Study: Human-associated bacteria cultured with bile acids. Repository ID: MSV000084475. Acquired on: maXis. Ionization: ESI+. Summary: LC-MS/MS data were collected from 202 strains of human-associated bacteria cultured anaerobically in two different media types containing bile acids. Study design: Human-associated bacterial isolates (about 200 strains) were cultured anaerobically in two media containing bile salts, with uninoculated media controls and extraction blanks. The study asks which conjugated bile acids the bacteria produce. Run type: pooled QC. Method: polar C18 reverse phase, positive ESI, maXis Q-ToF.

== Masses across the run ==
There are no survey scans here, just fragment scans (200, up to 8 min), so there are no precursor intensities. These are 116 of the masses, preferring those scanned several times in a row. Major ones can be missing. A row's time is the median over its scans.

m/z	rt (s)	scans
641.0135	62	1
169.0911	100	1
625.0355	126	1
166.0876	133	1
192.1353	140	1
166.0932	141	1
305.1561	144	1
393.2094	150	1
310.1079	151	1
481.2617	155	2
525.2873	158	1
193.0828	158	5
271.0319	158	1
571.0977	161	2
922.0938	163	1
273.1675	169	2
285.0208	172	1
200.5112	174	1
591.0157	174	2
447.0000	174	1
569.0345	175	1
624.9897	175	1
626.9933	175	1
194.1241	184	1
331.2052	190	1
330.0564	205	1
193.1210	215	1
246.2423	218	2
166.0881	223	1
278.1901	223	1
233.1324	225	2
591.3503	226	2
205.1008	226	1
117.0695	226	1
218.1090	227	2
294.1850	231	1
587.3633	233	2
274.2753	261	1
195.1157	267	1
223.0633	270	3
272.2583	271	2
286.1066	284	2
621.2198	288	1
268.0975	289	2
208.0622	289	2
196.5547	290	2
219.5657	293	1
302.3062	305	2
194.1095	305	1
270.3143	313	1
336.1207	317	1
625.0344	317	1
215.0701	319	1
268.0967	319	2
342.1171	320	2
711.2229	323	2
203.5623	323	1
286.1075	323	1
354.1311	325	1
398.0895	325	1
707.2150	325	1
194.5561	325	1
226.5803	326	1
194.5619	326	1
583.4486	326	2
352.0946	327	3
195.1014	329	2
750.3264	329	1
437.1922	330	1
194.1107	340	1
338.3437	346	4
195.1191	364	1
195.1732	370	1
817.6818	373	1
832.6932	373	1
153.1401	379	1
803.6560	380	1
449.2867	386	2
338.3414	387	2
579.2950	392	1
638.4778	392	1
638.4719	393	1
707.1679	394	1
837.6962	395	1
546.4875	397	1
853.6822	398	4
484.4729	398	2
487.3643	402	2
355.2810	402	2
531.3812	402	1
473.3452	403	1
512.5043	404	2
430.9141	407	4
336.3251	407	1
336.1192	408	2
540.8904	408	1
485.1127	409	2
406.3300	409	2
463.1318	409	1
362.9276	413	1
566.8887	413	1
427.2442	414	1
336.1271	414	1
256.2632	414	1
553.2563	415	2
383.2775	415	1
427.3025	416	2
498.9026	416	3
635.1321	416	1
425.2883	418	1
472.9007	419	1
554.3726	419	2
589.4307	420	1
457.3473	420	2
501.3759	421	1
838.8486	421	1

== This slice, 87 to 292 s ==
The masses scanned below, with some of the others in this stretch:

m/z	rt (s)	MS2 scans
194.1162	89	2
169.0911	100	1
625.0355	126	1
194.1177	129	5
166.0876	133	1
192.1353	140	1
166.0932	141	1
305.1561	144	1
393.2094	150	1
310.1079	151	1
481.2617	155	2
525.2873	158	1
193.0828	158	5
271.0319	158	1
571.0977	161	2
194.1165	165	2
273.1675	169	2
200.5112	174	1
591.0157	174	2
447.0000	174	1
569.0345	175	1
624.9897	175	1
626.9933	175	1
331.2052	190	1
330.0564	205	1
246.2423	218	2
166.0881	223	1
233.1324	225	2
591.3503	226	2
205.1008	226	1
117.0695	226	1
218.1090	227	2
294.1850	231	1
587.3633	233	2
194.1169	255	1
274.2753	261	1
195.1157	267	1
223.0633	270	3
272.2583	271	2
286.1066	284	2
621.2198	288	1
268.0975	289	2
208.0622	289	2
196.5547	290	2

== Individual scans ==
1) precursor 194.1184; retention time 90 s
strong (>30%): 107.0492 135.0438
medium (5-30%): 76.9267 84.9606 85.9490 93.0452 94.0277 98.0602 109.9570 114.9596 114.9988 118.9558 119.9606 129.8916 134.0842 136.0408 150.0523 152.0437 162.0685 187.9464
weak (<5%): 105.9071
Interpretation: Best ion formula, uncertain: C11H16NO2+.
Peaks:
- 98.0602 C5H8NO+ (C6H8O lost)
- 107.0492 C7H7O+ (C4H9NO lost)
- 135.0438 C8H7O2+ (C3H9N lost)

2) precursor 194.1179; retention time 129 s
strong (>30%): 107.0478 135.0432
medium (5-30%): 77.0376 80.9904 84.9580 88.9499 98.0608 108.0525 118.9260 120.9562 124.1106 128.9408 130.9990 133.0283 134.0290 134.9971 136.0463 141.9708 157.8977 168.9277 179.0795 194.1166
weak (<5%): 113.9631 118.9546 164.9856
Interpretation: Composition C11H16NO2+; not identified further. A better scan would help confirm this.
Peaks:
- 77.0376 C6H5+
- 98.0608 C5H8NO+ (C6H8O lost)
- 135.0432 C8H7O2+ (C3H9N lost)
- 194.1166 C11H16NO2+ (precursor)

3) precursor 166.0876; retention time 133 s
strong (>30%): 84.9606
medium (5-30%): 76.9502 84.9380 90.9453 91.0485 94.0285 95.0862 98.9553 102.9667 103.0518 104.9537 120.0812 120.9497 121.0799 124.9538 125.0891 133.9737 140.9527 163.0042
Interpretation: Losses from the precursor: CH2O2 to 120.0812. Small ions: 120.0812 C8H10N+, 95.0862 C7H11+. Commonly read as 120.0812 (phenylalanine immonium), though other structures fit.

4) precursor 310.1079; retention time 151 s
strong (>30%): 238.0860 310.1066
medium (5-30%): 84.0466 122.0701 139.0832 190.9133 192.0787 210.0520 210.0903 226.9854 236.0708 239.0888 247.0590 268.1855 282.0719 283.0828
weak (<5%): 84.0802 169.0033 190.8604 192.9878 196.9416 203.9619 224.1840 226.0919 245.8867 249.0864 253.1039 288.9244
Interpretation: Ion C18H16NO4+, likely [M+H]+ of C18H15NO4; structure open.
Peaks:
- 210.0903 C14H12NO+
- 236.0708 C15H10NO2+ (C3H6O2 lost)
- 238.0860 C15H12NO2+ (C3H4O2 lost)
- 283.0828 C16H13NO4+•
- 310.1066 C18H16NO4+ (precursor)

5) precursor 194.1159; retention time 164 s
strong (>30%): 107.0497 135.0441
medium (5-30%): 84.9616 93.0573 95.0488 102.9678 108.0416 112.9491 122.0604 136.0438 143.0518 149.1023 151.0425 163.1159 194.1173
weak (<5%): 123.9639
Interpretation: Small ions: 122.0604 C7H8NO+.

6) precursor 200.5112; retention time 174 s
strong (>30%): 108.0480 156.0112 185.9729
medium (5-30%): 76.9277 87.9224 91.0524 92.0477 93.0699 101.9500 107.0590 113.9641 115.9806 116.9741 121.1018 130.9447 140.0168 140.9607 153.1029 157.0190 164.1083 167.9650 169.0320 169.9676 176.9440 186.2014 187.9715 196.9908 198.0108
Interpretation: Unknown.

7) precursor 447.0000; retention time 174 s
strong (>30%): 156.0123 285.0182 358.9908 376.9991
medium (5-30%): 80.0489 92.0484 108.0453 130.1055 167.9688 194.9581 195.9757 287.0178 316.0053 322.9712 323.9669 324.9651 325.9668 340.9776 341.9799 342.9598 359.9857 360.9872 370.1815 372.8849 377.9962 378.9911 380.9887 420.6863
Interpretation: Likely metal adduct ion.

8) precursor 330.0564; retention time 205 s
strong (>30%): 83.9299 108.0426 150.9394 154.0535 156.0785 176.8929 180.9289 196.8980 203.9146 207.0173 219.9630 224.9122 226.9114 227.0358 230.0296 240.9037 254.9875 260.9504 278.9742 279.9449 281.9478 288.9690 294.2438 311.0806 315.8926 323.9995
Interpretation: Likely inorganic or metal-containing ion.

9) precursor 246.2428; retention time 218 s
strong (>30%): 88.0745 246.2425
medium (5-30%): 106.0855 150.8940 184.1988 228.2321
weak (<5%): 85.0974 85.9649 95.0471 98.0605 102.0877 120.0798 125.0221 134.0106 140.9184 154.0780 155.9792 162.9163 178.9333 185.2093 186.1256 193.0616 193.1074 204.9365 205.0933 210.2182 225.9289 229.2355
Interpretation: Ion C14H32NO2+, likely [M+H]+ of C14H31NO2; structure open.

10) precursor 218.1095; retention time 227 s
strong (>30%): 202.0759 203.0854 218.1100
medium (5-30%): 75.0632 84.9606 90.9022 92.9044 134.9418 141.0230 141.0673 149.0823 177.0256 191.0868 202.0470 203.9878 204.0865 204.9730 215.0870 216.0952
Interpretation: Likely metal adduct ion.

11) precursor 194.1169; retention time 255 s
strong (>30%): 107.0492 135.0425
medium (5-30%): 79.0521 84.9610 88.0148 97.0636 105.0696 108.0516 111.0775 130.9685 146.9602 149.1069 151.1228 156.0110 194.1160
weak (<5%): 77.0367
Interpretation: Composition C11H16NO2+; not identified further. A better scan would help confirm this. Some main peaks are unassigned, so the spectrum may be mixed.

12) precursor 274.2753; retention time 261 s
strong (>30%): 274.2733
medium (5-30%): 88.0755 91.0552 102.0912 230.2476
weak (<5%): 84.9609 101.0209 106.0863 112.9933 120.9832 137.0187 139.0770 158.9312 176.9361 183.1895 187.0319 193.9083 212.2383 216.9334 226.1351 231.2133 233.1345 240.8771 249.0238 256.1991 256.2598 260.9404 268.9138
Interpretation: Best ion formula, uncertain: C16H36NO2+.

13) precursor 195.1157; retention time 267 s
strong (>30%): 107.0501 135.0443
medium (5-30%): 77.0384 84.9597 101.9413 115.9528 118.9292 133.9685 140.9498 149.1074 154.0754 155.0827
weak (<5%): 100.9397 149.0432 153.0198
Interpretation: Small ions: 107.0501 C7H7O+, 77.0384 C6H5+.

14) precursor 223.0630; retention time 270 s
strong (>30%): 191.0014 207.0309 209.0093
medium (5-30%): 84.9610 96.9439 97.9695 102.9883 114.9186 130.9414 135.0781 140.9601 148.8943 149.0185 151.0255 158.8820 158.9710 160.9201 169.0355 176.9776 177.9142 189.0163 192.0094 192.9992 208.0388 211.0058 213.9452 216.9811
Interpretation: Best ion formula, uncertain: C9H19S3+. A better scan would help confirm this. Some main peaks are unassigned, so the spectrum may be mixed.

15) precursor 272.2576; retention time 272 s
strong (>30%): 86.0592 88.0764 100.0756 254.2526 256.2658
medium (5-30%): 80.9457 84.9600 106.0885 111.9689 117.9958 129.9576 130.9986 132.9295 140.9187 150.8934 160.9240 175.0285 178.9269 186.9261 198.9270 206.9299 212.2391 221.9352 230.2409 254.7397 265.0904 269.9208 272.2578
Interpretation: Best ion formula, uncertain: C16H34NO2+. Some main peaks are unassigned, so the spectrum may be mixed.

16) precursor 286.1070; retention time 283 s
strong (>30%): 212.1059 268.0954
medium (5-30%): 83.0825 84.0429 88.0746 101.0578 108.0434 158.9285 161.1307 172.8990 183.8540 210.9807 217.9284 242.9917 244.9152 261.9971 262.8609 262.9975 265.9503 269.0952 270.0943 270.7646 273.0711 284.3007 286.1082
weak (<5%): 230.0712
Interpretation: Best ion formula, uncertain: C16H16NO4+.
Possible structures for C16H15NO4 [M+H]+ (probability):
- Coumarin 343, O=C(O)c1cc2cc3c4c(c2oc1=O)CCCN4CCC3 (0.46)
- something else (0.54)
Peaks:
- 108.0434 C6H6NO+
- 212.1059 C14H14NO+ (C2H2O3 lost)
- 268.0954 C16H14NO3+ (H2O lost)
- 286.1082 C16H16NO4+ (precursor)

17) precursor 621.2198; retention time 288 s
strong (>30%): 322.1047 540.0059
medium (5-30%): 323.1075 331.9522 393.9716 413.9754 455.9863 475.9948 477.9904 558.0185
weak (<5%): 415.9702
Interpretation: Ion C34H34N2NaO8+, likely [2M+Na]+ of C17H17NO4; structure open. This ion alone may not settle the call.
Peaks:
- 322.1047 C17H17NNaO4+

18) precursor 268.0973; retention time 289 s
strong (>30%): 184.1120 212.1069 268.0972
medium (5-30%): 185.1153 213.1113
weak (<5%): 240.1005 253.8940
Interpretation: Composition C16H14NO3+; not identified further. Likely class: Coumarins and derivatives. A better scan would help confirm this.
Peaks:
- 184.1120 C13H14N+ (C3O3 lost)
- 212.1069 C14H14NO+ (C2O2 lost)
- 240.1005 C15H14NO2+ (CO lost)
- 268.0972 C16H14NO3+ (precursor)

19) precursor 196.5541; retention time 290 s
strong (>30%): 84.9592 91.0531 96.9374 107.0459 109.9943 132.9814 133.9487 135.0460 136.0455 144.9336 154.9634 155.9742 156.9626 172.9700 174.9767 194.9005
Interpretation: Likely inorganic or metal-containing ion.

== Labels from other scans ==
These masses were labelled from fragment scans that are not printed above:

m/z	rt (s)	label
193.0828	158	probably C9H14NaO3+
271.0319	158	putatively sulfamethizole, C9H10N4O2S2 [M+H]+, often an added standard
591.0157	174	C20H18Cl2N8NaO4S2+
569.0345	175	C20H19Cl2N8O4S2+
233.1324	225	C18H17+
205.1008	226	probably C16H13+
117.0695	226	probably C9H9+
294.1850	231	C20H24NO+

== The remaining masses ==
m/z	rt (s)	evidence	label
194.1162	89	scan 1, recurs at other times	tentatively C11H16NO2+ (perhaps background, or a peak's tail)
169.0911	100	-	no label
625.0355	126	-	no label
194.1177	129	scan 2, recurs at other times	probably C11H16NO2+ (perhaps background, or a peak's tail)
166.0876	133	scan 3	no label
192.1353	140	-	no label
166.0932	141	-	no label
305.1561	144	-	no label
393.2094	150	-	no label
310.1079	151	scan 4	probably C18H15NO4 [M+H]+
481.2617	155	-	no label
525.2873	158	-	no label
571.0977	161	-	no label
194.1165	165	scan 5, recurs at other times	no label (perhaps background, or a peak's tail)
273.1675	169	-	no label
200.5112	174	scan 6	no label
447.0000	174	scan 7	probably a metal adduct ion
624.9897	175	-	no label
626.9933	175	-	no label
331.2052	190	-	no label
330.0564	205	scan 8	probably an inorganic or metal-containing ion
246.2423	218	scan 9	probably C14H31NO2 [M+H]+
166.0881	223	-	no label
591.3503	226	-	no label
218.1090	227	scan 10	probably a metal adduct ion
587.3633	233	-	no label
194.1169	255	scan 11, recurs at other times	probably C11H16NO2+ (the spectrum may be mixed) (perhaps background, or a peak's tail)
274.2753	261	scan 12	tentatively C16H36NO2+
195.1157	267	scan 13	no label
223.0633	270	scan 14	tentatively C9H19S3+ (the spectrum may be mixed)
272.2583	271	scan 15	tentatively C16H34NO2+ (the spectrum may be mixed)
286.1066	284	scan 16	tentatively C16H16NO4+
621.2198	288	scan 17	probably C17H17NO4 [2M+Na]+
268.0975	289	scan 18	probably C16H14NO3+
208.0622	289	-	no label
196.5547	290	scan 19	probably an inorganic or metal-containing ion